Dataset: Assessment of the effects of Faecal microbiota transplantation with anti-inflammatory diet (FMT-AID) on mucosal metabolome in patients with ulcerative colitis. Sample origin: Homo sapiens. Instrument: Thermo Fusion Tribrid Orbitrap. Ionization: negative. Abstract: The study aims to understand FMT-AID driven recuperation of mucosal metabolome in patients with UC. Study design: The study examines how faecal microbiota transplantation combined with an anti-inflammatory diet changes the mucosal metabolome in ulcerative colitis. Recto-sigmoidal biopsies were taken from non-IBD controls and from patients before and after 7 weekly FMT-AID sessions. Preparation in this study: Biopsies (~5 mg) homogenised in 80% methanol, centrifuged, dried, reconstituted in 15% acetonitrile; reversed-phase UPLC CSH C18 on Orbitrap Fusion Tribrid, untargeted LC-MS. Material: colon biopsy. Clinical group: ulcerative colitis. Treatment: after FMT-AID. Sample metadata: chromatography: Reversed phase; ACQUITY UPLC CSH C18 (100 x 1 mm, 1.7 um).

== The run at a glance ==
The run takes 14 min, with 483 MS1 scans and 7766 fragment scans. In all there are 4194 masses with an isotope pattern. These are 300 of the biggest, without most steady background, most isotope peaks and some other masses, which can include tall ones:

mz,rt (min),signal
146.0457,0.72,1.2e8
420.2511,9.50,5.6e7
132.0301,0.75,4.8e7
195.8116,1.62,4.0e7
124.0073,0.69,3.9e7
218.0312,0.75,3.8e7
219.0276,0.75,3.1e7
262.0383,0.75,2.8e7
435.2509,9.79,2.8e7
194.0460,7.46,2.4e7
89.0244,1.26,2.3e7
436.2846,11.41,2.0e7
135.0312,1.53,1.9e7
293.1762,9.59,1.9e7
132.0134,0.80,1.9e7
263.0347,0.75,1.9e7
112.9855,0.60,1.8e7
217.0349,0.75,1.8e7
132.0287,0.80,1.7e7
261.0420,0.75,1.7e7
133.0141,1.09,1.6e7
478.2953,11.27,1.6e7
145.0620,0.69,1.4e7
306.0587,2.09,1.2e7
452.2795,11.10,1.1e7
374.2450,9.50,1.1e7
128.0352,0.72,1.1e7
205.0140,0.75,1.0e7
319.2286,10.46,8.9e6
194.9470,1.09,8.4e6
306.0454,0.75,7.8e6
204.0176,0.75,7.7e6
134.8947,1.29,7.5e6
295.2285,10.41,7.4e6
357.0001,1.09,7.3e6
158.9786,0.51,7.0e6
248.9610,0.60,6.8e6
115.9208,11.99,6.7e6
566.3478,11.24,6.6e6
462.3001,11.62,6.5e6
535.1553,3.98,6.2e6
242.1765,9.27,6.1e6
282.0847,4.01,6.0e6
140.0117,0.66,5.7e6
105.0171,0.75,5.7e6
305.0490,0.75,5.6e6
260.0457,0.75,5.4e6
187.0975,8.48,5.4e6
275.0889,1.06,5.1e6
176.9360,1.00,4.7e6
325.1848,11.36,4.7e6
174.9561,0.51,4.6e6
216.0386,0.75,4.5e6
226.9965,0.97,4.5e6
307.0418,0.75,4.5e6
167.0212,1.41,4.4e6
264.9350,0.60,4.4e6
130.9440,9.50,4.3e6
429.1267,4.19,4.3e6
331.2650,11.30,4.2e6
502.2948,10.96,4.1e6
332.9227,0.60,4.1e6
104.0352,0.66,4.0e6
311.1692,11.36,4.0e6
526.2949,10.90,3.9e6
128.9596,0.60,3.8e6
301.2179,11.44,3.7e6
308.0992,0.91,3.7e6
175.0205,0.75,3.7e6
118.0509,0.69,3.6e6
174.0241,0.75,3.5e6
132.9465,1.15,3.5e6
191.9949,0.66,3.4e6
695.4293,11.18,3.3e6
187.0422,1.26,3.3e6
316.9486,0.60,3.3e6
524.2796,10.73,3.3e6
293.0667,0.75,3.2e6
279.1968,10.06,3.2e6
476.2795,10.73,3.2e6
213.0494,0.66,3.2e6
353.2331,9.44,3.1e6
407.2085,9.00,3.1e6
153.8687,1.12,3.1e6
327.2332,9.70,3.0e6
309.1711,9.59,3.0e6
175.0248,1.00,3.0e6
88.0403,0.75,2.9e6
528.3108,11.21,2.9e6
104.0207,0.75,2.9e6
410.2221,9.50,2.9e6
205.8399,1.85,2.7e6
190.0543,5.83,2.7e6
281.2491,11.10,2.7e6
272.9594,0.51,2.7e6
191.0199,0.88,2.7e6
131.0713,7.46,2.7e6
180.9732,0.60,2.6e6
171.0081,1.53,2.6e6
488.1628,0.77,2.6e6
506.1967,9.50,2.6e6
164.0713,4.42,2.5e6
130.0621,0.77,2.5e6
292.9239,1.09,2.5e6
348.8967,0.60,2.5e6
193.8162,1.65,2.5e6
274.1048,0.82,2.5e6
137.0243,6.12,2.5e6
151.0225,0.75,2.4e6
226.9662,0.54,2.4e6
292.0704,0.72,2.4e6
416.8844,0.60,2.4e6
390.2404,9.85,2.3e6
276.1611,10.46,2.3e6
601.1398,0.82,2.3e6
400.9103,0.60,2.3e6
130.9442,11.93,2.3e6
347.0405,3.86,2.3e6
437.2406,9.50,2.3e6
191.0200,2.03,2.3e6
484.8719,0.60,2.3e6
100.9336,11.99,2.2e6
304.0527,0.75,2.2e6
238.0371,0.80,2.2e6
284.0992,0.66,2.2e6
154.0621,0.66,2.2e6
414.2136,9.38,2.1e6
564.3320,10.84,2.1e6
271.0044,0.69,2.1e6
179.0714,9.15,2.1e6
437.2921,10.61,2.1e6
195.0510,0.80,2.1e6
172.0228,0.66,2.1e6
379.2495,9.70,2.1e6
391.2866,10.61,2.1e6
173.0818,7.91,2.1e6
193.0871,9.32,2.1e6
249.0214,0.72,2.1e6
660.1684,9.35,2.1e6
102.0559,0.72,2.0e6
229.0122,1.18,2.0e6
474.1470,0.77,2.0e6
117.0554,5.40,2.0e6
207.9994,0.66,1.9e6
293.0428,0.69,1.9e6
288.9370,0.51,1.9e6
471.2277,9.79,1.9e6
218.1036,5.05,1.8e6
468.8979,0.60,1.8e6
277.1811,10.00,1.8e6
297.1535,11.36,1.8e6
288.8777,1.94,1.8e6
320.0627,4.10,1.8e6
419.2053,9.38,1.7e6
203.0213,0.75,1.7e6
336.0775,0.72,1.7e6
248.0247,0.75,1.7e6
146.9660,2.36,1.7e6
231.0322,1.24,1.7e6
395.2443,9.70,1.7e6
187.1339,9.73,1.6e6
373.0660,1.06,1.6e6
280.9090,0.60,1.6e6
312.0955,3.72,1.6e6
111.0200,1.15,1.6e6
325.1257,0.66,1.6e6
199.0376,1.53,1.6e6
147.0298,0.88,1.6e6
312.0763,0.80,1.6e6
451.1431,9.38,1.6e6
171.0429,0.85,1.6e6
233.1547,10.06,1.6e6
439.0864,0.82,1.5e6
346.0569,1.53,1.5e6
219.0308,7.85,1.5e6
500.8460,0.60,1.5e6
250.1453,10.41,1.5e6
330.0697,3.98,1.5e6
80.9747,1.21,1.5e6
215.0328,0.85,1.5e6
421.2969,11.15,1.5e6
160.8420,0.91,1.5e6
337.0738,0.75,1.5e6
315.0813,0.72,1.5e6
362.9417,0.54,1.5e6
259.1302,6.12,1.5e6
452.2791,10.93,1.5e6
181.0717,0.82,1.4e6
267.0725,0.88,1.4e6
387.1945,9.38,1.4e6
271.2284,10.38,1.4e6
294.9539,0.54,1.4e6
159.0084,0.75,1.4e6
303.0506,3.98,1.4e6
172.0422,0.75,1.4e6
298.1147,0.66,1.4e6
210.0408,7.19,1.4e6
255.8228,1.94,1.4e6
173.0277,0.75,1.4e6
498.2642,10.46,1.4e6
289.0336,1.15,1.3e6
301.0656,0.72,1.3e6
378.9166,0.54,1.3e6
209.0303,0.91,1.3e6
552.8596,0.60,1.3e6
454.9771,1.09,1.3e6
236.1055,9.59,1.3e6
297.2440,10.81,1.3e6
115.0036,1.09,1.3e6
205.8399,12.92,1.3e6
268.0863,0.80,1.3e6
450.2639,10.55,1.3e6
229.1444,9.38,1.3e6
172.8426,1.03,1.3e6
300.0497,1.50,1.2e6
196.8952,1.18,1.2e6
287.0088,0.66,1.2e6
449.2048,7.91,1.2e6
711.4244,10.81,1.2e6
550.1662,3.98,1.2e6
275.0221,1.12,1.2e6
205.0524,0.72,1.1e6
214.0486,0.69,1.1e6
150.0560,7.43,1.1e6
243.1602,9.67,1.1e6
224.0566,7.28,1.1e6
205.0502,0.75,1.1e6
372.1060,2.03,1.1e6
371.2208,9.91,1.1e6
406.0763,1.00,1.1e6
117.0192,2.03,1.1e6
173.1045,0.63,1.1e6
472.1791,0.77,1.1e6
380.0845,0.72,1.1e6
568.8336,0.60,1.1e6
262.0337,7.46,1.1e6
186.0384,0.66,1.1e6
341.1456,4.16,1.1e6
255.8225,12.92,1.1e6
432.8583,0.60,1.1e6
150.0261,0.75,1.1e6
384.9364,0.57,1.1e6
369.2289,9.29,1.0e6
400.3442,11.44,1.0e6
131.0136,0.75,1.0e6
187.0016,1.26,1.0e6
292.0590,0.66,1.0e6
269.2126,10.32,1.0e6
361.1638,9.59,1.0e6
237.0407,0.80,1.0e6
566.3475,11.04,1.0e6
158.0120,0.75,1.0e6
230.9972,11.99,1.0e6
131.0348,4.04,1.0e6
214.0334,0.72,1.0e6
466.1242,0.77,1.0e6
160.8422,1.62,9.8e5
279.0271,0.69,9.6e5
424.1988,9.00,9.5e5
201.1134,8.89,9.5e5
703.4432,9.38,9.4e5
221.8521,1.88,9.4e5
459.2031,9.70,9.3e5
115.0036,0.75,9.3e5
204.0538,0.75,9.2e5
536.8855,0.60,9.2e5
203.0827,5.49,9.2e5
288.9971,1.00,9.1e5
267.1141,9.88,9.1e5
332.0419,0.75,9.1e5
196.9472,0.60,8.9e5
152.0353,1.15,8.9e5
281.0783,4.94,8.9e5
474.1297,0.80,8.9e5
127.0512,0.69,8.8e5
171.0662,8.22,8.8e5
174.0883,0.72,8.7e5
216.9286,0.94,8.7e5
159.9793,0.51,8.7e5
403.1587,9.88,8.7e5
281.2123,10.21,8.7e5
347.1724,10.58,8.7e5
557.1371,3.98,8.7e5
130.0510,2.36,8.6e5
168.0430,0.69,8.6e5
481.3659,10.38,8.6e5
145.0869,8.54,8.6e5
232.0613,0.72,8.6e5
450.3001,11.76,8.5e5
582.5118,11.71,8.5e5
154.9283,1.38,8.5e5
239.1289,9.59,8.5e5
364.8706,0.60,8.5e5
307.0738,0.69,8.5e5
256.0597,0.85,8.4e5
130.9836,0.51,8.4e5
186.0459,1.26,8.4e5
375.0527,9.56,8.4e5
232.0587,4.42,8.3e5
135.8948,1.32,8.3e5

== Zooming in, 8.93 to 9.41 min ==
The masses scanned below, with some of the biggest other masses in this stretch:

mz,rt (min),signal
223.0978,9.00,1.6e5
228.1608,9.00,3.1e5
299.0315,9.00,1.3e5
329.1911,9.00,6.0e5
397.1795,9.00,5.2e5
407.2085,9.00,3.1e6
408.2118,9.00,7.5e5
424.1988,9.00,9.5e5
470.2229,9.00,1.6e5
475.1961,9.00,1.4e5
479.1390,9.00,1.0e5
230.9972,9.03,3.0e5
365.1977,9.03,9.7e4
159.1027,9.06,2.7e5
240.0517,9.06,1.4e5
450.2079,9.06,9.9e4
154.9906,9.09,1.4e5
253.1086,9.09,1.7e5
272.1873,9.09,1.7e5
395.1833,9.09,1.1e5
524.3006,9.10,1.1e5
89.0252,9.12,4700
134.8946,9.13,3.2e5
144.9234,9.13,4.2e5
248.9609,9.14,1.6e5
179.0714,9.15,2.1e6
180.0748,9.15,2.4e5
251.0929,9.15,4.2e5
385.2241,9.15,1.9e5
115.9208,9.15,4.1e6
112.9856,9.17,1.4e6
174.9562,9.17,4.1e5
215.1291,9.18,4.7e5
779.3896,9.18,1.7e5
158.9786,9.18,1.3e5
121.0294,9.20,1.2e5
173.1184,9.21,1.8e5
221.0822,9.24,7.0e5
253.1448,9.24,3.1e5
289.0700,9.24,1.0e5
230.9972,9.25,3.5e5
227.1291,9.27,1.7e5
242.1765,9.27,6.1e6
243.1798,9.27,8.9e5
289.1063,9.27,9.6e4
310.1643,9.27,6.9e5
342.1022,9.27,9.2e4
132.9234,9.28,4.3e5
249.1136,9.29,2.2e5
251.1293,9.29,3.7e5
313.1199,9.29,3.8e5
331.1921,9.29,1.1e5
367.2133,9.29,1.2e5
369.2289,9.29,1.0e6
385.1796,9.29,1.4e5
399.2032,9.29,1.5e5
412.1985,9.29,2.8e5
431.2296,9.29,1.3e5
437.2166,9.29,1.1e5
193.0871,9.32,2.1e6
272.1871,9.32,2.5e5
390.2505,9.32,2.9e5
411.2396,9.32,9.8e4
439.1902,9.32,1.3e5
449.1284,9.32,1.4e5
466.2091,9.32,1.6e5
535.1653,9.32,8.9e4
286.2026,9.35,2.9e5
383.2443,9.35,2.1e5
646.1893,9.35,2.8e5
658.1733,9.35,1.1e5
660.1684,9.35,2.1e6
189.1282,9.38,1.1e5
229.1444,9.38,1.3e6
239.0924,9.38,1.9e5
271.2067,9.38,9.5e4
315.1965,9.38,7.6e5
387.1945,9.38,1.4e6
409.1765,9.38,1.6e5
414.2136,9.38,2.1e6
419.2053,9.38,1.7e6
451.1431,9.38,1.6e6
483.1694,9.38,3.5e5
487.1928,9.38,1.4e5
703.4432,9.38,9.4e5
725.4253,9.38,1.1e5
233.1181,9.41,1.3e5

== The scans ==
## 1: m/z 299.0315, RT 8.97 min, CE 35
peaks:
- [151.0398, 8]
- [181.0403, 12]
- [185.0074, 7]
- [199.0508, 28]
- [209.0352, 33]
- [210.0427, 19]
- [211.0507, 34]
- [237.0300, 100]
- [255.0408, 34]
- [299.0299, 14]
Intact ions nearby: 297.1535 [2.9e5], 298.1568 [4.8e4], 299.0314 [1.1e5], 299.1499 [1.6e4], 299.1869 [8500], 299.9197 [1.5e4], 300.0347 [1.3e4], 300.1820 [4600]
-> Likely formula C14H8N2O6 ([M-H]-, ion C14H7N2O6-).
Peak formulas, by exact mass:
- m/z 199.0508 C11H7N2O2- loss of C3O4
- m/z 211.0507 C12H7N2O2- loss of C2O4
- m/z 255.0408 C13H7N2O4- loss of CO2
- m/z 299.0299 C14H7N2O6- (precursor)
Possible structures for C14H8N2O6 [M-H]- (probability):
- Cinnabarinic acid, Nc1c(C(=O)O)c2nc3c(C(=O)O)cccc3oc-2cc1=O, p=50%
- none of these, p=50%

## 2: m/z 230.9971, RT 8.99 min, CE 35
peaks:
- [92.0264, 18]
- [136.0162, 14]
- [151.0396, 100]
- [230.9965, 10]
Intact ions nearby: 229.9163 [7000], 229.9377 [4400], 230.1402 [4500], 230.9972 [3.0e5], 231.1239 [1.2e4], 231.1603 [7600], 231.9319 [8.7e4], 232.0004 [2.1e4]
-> Likely formula C8H8O6S ([M-H]-, ion C8H7O6S-).
Peak formulas, by exact mass:
- m/z 92.0264 C6H4O-•
- m/z 136.0162 C7H4O3-•
- m/z 151.0396 C8H7O3- loss of SO3
- m/z 230.9965 C8H7O6S- (precursor)
Possible structures for C8H8O6S [M-H]- (probability):
- methyl-4-hydroxybenzoate O-sulfate, COC(=O)c1ccc(OS(=O)(=O)O)cc1, p=49%
- Vanillin-4-sulfate, COc1cc(C=O)ccc1OS(=O)(=O)O, p=4%
- COC(=O)c1cccc(OS(=O)(=O)O)c1 (in silico), p=3%
- none of these, p=44%

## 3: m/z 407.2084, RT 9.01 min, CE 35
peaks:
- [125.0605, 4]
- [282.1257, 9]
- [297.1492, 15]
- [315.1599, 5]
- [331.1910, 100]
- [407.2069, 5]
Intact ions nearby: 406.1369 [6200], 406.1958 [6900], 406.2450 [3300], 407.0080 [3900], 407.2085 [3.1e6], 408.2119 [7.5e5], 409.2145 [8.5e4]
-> Level 2: Hydrocortisone | C21H30O5 | [M+HCOO]- | C(O)C(=O)C1(O)CCC2C3CCC4=CC(=O)CCC4(C)C3C(O)CC21C.
Peak formulas, by exact mass:
- m/z 125.0605 C7H9O2-
- m/z 297.1492 C19H21O3-
- m/z 315.1599 C19H23O4- loss of C3H8O3
- m/z 331.1910 C20H27O4- (*C(=O)C1(O)CCC2C3CCC4=CC(=O)CCC4(C)C3C(O)CC21C)
- m/z 407.2069 C22H31O7- (precursor)

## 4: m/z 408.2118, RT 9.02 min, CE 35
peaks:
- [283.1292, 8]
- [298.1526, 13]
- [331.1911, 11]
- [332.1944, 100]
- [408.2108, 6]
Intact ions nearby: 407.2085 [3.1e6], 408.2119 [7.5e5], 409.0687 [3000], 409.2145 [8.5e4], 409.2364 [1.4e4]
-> Composition C22H31O7-; not identified further. What was isolated is the M+1 isotope of that ion.

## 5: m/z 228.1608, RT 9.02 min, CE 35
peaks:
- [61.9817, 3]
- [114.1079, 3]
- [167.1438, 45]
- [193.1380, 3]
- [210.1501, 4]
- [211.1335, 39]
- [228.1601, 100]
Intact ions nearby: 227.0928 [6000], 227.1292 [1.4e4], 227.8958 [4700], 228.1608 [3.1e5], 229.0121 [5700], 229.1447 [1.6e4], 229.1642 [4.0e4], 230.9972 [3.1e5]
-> Likely formula C12H23NO3 ([M-H]-, ion C12H22NO3-).
Peak formulas, by exact mass:
- m/z 167.1438 C11H19O- loss of CH3NO2
- m/z 210.1501 C12H20NO2- loss of H2O
- m/z 211.1335 C12H19O3- loss of NH3
- m/z 228.1601 C12H22NO3- (precursor)
Possible structures for C12H23NO3 [M-H]- (probability):
- 12-amino-12-oxododecanoic acid, NC(=O)CCCCCCCCCCC(=O)O (in silico), p=12%
- none of these, p=88%

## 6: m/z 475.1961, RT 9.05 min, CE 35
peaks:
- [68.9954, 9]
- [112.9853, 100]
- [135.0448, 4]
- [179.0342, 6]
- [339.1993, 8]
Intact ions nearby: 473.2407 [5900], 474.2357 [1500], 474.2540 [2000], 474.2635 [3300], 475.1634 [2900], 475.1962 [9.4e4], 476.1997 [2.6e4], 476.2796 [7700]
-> Comes out with scan 3, and the two masses fit one molecule, C21H30O5, as [M+HCOO]- there and [M+HCOO+HCOONa]- here. The ion is then C23H32NaO9-.
Peak formulas, by exact mass:
- m/z 68.9954 CH2NaO2-
- m/z 112.9853 C2H2NaO4-
- m/z 135.0448 C8H7O2-
- m/z 179.0342 C9H7O4-

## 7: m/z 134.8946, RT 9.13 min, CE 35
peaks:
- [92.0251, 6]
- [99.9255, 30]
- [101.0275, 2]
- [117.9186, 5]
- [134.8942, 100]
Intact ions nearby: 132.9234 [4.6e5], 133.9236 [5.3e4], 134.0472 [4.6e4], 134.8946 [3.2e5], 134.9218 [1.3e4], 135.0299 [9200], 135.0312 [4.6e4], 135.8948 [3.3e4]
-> Likely inorganic or metal-containing ion.

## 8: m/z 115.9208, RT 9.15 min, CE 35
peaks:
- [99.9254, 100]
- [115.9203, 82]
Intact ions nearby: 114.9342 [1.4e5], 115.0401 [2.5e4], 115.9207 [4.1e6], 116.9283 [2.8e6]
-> Likely inorganic or metal-containing ion. A better scan would help confirm this.

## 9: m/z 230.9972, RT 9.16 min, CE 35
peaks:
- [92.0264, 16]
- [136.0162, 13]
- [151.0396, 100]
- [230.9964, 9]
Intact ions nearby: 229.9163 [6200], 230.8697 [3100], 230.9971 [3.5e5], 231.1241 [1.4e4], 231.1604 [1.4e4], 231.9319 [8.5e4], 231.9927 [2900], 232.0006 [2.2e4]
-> Likely formula C8H8O6S ([M-H]-, ion C8H7O6S-).
Peak formulas, by exact mass:
- m/z 92.0264 C6H4O-•
- m/z 136.0162 C7H4O3-•
- m/z 151.0396 C8H7O3- loss of SO3
- m/z 230.9964 C8H7O6S- (precursor)
Possible structures for C8H8O6S [M-H]- (probability):
- methyl-4-hydroxybenzoate O-sulfate, COC(=O)c1ccc(OS(=O)(=O)O)cc1, p=49%
- Vanillin-4-sulfate, COc1cc(C=O)ccc1OS(=O)(=O)O, p=4%
- COC(=O)c1cccc(OS(=O)(=O)O)c1 (in silico), p=3%
- none of these, p=44%

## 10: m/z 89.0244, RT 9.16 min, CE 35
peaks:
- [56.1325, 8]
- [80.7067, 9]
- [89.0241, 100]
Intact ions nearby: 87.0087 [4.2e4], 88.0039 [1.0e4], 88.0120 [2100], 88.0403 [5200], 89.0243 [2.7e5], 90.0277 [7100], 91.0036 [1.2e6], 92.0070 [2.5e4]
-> Tentative composition C3H5O3-. A better scan would help confirm this.

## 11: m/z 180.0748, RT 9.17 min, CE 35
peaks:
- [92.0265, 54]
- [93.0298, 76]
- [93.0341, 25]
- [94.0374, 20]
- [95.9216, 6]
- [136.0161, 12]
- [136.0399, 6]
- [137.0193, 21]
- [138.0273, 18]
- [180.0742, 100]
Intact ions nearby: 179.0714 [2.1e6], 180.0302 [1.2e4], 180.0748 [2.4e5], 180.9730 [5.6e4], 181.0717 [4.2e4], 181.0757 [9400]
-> Tentative composition C10H11O3-. What was isolated is the M+1 isotope of that ion.

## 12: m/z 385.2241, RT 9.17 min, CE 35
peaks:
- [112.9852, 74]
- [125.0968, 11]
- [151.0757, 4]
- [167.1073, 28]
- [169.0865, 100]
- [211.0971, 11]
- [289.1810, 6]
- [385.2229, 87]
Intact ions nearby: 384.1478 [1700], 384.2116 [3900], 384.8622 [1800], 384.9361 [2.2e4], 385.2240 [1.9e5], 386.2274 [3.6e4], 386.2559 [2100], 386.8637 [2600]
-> Likely formula C20H34O7 ([M-H]-, ion C20H33O7-).
Peak formulas, by exact mass:
- m/z 125.0968 C8H13O-
- m/z 151.0757 C9H11O2-
- m/z 167.1073 C10H15O2-
- m/z 169.0865 C9H13O3-
- m/z 211.0971 C11H15O4- loss of C9H18O3
- m/z 289.1810 C18H25O3-
- m/z 385.2229 C20H33O7- (precursor)
Possible structures for C20H34O7 [M-H]- (probability):
- CCCCCC(O)C=CC(O)C(CC=CCCCC(=O)O)C(O)CC(=O)O, p=28%
- none of these, p=72%

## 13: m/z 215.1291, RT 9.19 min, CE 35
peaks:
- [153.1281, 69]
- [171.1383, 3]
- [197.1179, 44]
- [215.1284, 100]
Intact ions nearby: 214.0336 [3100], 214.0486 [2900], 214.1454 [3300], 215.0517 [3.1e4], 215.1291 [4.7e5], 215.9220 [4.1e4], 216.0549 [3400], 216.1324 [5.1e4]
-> [M-H]- of C11H20O4; best candidate, uncertain: Undecanedioic acid, O=C(O)CCCCCCCCCC(=O)O. Class: Fatty Acyls.
Peak formulas, by exact mass:
- m/z 153.1281 C10H17O- loss of CH2O3
- m/z 171.1383 C10H19O2- loss of CO2
- m/z 197.1179 C11H17O3- loss of H2O
- m/z 215.1284 C11H19O4- (precursor)
Possible structures for C11H20O4 [M-H]- (probability):
- Undecanedioic acid, O=C(O)CCCCCCCCCC(=O)O, p=59%
- none of these, p=41%

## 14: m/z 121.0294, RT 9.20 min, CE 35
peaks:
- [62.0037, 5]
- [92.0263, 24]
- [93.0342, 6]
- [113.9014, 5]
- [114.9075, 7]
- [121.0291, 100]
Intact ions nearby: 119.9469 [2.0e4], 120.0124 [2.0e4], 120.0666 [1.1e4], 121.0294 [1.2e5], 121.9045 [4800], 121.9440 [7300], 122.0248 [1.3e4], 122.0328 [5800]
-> [M-H]- of C7H6O2; a weak lead is 4-hydroxybenzaldehyde, O=Cc1ccc(O)cc1 or something close to it.
Peak formulas, by exact mass:
- m/z 92.0263 C6H4O-•
- m/z 93.0342 C6H5O- loss of CO
- m/z 121.0291 C7H5O2- (precursor)
Possible structures for C7H6O2 [M-H]- (probability):
- 4-hydroxybenzaldehyde, O=Cc1ccc(O)cc1, p=41%
- 3-Hydroxybenzaldehyde, O=Cc1cccc(O)c1, p=15%
- 2-Hydroxybenzaldehyde, O=Cc1ccccc1O, p=8%
- none of these, p=36%

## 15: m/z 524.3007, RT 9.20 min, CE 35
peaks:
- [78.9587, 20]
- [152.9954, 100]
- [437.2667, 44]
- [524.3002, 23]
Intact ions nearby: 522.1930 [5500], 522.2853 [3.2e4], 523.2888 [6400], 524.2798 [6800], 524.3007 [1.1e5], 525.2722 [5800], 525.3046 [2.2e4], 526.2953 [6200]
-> [M-H]- of LPS 18:0, C24H48NO9P; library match, given at the level the spectrum supports.
Peak formulas, by exact mass:
- m/z 78.9587 O3P-
- m/z 152.9954 C3H6O5P-
- m/z 437.2667 C21H42O7P- loss of C3H5NO2
- m/z 524.3002 C24H47NO9P- (precursor)

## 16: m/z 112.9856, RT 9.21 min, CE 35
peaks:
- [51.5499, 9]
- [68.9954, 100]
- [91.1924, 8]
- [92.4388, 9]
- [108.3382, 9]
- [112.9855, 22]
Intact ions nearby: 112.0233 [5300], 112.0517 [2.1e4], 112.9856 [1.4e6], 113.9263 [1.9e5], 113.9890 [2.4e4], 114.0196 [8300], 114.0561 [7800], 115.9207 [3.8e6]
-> Likely formula C2HF3O2 ([M-H]-, ion C2F3O2-). A better scan would help confirm this.
Peak formulas, by exact mass:
- m/z 68.9954 CF3- loss of CO2
- m/z 112.9855 C2F3O2- (precursor)
Possible structures for C2HF3O2 [M-H]- (probability):
- Trifluoroacetic acid, O=C(O)C(F)(F)F, p=37%
- 2,2-difluoro-2-hydroxyacetyl fluoride, O=C(F)C(O)(F)F, p=21%
- difluoromethyl carbonofluoridate, O=C(F)OC(F)F, p=3%
- none of these, p=39%

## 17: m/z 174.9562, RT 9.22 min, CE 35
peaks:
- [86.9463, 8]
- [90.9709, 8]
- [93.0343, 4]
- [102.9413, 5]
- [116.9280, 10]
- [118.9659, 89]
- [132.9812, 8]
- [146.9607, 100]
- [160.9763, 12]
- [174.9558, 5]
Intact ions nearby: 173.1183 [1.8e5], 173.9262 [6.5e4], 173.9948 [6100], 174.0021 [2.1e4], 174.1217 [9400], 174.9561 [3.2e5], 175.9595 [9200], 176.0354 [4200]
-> Likely calcium adduct ion: CaC3H3O6-.

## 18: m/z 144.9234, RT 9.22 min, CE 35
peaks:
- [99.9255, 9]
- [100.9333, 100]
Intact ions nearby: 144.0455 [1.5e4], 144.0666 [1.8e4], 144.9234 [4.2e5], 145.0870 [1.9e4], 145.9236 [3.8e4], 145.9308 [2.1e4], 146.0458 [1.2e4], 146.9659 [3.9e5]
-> Likely inorganic or metal-containing ion.

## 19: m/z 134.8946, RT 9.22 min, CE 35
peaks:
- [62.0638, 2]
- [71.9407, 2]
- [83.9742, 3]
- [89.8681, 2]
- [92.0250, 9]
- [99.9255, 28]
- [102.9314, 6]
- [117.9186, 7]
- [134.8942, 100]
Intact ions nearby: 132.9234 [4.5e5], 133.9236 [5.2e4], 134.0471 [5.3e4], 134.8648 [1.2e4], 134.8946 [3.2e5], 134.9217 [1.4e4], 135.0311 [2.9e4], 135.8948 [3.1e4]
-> Likely inorganic or metal-containing ion.

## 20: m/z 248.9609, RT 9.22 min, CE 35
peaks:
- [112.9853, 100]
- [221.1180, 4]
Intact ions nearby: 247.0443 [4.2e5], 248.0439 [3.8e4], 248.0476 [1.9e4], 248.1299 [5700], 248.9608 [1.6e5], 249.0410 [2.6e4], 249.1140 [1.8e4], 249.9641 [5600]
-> Likely salt cluster ion: C4H2O6F3Na2-. A better scan would help confirm this.

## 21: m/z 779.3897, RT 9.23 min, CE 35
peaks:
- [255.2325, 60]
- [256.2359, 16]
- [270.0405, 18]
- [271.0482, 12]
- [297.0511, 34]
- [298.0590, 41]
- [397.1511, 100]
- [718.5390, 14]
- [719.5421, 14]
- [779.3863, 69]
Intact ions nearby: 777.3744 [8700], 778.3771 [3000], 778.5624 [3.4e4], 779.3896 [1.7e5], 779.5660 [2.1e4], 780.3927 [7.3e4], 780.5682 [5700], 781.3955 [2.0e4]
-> Tentative composition C41H55N4O11-.
Peak formulas, by exact mass:
- m/z 255.2325 C16H31O2-
- m/z 270.0405 C14H8NO5-
- m/z 271.0482 C14H9NO5-•
- m/z 297.0511 C15H9N2O5-
- m/z 298.0590 C15H10N2O5-•
- m/z 397.1511 C20H21N4O5-
- m/z 779.3863 C41H55N4O11- (precursor)
Possible structures for C41H56N4O11 [M-H]- (probability):
- 25-O-Desacetyl rifabutin, COC1C=COC2(C)Oc3c(C)c(O)c4c(O)c(c(C=NN5CCN(C)CC5)c(O)c4c3C2=O)NC(=O)C(C)=CC=CC(C)C(O)C(C)C(O)C(C)C(O)C1C, p=43%
- none of these, p=57%

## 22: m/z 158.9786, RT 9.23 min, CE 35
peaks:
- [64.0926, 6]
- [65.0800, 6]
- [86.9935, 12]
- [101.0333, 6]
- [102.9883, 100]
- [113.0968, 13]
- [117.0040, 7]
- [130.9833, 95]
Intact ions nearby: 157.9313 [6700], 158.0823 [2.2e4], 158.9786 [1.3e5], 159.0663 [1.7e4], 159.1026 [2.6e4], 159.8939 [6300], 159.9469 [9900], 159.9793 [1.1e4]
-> Mass differences fit CO to 130.9833. No formula scored well. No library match.

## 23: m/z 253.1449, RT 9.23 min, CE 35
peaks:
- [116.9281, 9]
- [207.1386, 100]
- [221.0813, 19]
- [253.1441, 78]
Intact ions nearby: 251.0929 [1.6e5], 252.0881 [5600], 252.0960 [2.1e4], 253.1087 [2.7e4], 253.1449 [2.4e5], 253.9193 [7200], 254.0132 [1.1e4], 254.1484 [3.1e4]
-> Composition C14H21O4-; not identified further.
Peak formulas, by exact mass:
- m/z 207.1386 C13H19O2- loss of CH2O2
- m/z 253.1441 C14H21O4- (precursor)

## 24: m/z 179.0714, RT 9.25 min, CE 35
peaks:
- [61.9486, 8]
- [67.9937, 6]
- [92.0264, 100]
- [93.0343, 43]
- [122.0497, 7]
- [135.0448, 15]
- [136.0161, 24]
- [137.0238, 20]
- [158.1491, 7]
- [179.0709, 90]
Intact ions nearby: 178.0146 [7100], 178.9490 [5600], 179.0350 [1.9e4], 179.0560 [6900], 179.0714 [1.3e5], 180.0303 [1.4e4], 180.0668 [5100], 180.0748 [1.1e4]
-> [M-H]- of C10H12O3; best candidate, uncertain: Propylparaben, CCCOC(=O)c1ccc(O)cc1.
Peak formulas, by exact mass:
- m/z 92.0264 C6H4O-•
- m/z 93.0343 C6H5O- loss of C4H6O2
- m/z 135.0448 C8H7O2- loss of C2H4O
- m/z 136.0161 C7H4O3-•
- m/z 137.0238 C7H5O3- loss of C3H6
- m/z 179.0709 C10H11O3- (precursor)
Possible structures for C10H12O3 [M-H]- (probability):
- Propylparaben, CCCOC(=O)c1ccc(O)cc1, p=63%
- Isopropylparaben, CC(C)OC(=O)c1ccc(O)cc1, p=6%
- propyl 3-hydroxybenzoate, CCCOC(=O)c1cccc(O)c1, p=4%
- none of these, p=27%

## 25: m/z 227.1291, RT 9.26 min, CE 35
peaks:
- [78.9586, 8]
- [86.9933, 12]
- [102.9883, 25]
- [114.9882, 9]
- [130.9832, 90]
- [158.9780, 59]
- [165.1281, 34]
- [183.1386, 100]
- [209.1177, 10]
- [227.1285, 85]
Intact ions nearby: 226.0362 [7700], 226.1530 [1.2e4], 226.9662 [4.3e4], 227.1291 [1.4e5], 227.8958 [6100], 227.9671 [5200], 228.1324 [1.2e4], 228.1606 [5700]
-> A weak lead: FA 12:2;O2, C12H20O4, [M-H]-.

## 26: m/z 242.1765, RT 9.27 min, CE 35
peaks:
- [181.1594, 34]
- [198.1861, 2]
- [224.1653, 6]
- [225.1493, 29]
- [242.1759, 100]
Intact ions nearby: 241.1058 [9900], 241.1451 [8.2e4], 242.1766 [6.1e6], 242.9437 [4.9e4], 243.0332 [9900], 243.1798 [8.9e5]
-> Likely formula C13H25NO3 ([M-H]-, ion C13H24NO3-). Class: Fatty Acyls.
Peak formulas, by exact mass:
- m/z 181.1594 C12H21O- loss of CH3NO2
- m/z 198.1861 C12H24NO- loss of CO2
- m/z 224.1653 C13H22NO2- loss of H2O
- m/z 225.1493 C13H21O3- loss of NH3
- m/z 242.1759 C13H24NO3- (precursor)
Possible structures for C13H25NO3 [M-H]- (probability):
- 13-amino-13-oxotridecanoic acid, NC(=O)CCCCCCCCCCCC(=O)O (in silico), p=17%
- none of these, p=83%

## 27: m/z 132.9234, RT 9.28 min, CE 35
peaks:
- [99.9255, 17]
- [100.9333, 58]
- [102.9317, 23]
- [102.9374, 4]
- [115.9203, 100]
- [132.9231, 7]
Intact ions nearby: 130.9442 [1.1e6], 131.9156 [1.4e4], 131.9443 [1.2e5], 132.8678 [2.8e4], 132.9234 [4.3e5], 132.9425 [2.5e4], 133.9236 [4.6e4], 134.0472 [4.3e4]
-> Likely inorganic or metal-containing ion.

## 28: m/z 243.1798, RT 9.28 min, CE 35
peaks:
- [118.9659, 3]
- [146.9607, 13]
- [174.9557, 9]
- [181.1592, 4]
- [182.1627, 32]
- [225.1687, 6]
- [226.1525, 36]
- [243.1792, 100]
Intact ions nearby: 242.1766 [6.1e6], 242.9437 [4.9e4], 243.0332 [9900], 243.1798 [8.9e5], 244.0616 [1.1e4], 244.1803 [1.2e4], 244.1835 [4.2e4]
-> Composition C13H24NO3-; not identified further. What was isolated is the M+1 isotope of that ion.

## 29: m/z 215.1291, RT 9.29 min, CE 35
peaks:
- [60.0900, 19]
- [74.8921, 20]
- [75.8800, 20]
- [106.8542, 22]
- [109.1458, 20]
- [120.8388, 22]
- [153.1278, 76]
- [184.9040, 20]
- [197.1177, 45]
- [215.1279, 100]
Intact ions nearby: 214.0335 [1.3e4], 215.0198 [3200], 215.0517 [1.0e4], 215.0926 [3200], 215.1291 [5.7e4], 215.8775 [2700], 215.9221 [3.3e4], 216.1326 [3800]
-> [M-H]- of C11H20O4; best candidate, uncertain: Undecanedioic acid, O=C(O)CCCCCCCCCC(=O)O.

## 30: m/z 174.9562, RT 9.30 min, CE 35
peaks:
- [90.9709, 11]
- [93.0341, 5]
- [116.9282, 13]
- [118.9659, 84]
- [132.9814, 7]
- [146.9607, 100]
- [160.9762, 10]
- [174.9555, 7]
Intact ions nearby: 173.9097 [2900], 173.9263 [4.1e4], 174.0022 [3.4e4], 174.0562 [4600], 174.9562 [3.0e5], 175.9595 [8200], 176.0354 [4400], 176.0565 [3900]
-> Likely calcium adduct ion: CaC3H3O6-.

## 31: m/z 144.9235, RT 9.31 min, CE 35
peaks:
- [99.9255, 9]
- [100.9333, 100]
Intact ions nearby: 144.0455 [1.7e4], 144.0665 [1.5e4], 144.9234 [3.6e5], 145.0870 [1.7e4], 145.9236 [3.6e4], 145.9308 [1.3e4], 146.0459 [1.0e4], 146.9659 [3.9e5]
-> Likely inorganic or metal-containing ion.

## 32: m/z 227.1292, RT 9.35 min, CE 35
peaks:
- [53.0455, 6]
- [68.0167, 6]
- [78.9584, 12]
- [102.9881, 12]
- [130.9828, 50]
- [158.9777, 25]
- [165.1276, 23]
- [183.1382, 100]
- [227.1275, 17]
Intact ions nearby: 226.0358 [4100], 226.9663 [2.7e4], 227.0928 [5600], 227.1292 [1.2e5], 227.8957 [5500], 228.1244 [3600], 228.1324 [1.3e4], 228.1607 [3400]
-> A weak lead: FA 12:2;O2, C12H20O4, [M-H]-.
Peak formulas, by exact mass:
- m/z 165.1276 C11H17O- loss of CH2O3
- m/z 183.1382 C11H19O2- loss of CO2
- m/z 227.1275 C12H19O4- (precursor)

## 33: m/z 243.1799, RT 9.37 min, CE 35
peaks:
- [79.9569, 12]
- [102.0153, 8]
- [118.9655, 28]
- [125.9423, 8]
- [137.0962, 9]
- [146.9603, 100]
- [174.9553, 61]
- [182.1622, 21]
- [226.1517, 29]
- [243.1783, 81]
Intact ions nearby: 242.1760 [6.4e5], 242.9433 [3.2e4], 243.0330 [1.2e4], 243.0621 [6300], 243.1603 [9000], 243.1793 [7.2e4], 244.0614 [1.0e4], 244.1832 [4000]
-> Composition C13H24NO3-; not identified further. What was isolated is the M+1 isotope of that ion.

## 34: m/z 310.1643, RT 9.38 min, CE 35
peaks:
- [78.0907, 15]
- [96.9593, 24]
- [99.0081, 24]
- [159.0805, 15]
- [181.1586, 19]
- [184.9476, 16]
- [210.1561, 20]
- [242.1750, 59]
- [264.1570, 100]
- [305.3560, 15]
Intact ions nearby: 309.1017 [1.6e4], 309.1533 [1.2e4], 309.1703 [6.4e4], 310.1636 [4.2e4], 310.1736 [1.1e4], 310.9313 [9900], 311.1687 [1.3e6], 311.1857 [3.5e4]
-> Elutes with scan 26, and the two masses fit one molecule, C13H25NO3, as [M-H]- there and [M-H+HCOONa]- here. Without that clue: Mass differences fit CH2O2 to 264.1570. No formula scored well. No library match.

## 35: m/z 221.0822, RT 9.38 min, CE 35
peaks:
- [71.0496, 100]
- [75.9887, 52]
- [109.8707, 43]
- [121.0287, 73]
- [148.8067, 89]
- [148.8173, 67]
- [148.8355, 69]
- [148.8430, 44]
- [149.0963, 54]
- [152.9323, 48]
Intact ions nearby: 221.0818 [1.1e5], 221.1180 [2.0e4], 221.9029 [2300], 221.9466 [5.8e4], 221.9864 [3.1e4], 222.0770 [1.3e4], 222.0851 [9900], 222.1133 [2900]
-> Tentative composition C12H13O4-. Some main peaks are unassigned, so the spectrum may be mixed.

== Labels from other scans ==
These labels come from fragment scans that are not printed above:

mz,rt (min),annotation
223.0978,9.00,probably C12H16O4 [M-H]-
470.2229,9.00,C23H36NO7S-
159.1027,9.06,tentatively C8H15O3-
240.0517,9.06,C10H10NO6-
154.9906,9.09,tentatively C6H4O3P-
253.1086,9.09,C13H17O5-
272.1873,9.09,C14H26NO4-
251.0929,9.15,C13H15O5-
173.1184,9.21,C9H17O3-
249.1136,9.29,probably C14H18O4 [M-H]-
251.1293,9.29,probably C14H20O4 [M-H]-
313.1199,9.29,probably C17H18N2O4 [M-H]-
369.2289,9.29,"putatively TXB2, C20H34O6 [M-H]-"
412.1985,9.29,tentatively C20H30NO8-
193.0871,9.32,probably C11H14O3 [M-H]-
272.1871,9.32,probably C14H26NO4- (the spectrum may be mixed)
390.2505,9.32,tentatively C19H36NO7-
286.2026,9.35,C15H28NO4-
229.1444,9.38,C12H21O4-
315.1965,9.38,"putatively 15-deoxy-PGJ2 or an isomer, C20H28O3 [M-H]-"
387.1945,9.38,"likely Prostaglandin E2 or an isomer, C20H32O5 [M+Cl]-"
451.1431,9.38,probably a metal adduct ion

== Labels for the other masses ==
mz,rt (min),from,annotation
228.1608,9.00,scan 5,probably C12H23NO3 [M-H]-
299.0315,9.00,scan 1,probably C14H8N2O6 [M-H]-
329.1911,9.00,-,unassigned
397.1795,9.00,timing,probably [M+Cl]- of the molecule that gives 407.2085 (putatively Hydrocortisone)
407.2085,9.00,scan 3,"putatively Hydrocortisone, C21H30O5 [M+HCOO]-"
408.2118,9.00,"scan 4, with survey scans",probably an isotope peak of 407.2085
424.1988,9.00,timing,probably [M+NO3]- of the molecule that gives 407.2085 (putatively Hydrocortisone)
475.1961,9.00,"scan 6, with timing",probably [M+HCOO+HCOONa]- of the molecule that gives 407.2085 (putatively Hydrocortisone)
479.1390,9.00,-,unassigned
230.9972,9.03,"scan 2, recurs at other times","probably C8H8O6S [M-H]- (perhaps background, or a peak's tail)"
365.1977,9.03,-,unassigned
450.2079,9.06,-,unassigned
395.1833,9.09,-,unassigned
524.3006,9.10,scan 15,"putatively LPS 18:0, C24H48NO9P [M-H]-"
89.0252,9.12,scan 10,tentatively C3H5O3-
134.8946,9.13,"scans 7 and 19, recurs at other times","probably an inorganic or metal-containing ion (perhaps background, or a peak's tail)"
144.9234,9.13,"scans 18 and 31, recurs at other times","probably an inorganic or metal-containing ion (perhaps background, or a peak's tail)"
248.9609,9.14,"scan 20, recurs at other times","probably a salt cluster ion (perhaps background, or a peak's tail)"
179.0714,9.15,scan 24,"tentatively Propylparaben, C10H12O3 [M-H]-"
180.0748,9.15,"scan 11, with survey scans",probably an isotope peak of 179.0714
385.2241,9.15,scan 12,probably C20H34O7 [M-H]-
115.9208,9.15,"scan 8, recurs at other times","probably an inorganic or metal-containing ion (perhaps background, or a peak's tail)"
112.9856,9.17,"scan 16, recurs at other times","probably C2HF3O2 [M-H]- (perhaps background, or a peak's tail)"
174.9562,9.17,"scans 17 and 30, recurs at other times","probably a calcium adduct ion (perhaps background, or a peak's tail)"
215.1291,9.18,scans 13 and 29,"tentatively Undecanedioic acid, C11H20O4 [M-H]-"
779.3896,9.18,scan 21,tentatively C41H55N4O11-
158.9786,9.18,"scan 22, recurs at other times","unassigned (perhaps background, or a peak's tail)"
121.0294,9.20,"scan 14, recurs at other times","tentatively 4-hydroxybenzaldehyde or an isomer, C7H6O2 [M-H]- (perhaps background, or a peak's tail)"
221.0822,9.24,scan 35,tentatively C12H13O4- (the spectrum may be mixed)
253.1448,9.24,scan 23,C14H21O4-
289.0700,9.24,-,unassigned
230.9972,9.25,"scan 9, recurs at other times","probably C8H8O6S [M-H]- (perhaps background, or a peak's tail)"
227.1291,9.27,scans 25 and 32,"tentatively FA 12:2;O2, C12H20O4 [M-H]-"
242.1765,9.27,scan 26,probably C13H25NO3 [M-H]-
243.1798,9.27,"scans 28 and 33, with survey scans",probably an isotope peak of 242.1765
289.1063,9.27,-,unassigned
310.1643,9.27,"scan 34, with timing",probably [M-H+HCOONa]- of the molecule that gives 242.1765 (C13H25NO3)
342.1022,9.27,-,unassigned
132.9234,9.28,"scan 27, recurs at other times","probably an inorganic or metal-containing ion (perhaps background, or a peak's tail)"
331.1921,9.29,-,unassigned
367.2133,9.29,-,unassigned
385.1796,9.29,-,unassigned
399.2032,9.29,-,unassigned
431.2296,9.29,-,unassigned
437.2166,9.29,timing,probably [M-H+HCOONa]- of the molecule that gives 369.2289 (putatively TXB2)
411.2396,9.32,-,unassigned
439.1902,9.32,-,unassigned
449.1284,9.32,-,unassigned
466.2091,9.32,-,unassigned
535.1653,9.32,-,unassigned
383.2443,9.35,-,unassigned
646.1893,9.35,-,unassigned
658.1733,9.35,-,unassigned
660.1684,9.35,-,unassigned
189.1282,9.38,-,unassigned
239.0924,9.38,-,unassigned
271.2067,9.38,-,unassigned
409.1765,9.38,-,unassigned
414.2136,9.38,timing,probably [M+NO3]- of the molecule that gives 387.1945 (likely Prostaglandin E2 or an isomer)
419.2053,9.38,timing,probably [M-H+HCOONa]- of the molecule that gives 387.1945 (likely Prostaglandin E2 or an isomer)
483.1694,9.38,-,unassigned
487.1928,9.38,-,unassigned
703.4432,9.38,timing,probably [2M-H]- of the molecule that gives 387.1945 (likely Prostaglandin E2 or an isomer)
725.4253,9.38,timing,probably [2M+Na-2H]- of the molecule that gives 387.1945 (likely Prostaglandin E2 or an isomer)
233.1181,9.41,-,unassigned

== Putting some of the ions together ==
- At 9.00 min, 4 masses probably come from one molecule, putatively Hydrocortisone (C21H30O5): 407.2085 [M+HCOO]-, 397.1795 [M+Cl]-, 424.1988 [M+NO3]- and 475.1961 [M+HCOO+HCOONa]-.
- At 9.27 min, 2 masses probably come from one molecule, C13H25NO3: 242.1765 [M-H]- and 310.1643 [M-H+HCOONa]-.
- At 9.29 min, 2 masses probably come from one molecule, putatively TXB2 (C20H34O6): 369.2289 [M-H]- and 437.2166 [M-H+HCOONa]-.
- At 9.38 min, 5 masses probably come from one molecule, likely Prostaglandin E2 or an isomer (C20H32O5): 387.1945 [M+Cl]-, 414.2136 [M+NO3]-, 419.2053 [M-H+HCOONa]-, 703.4432 [2M-H]- and 725.4253 [2M+Na-2H]-.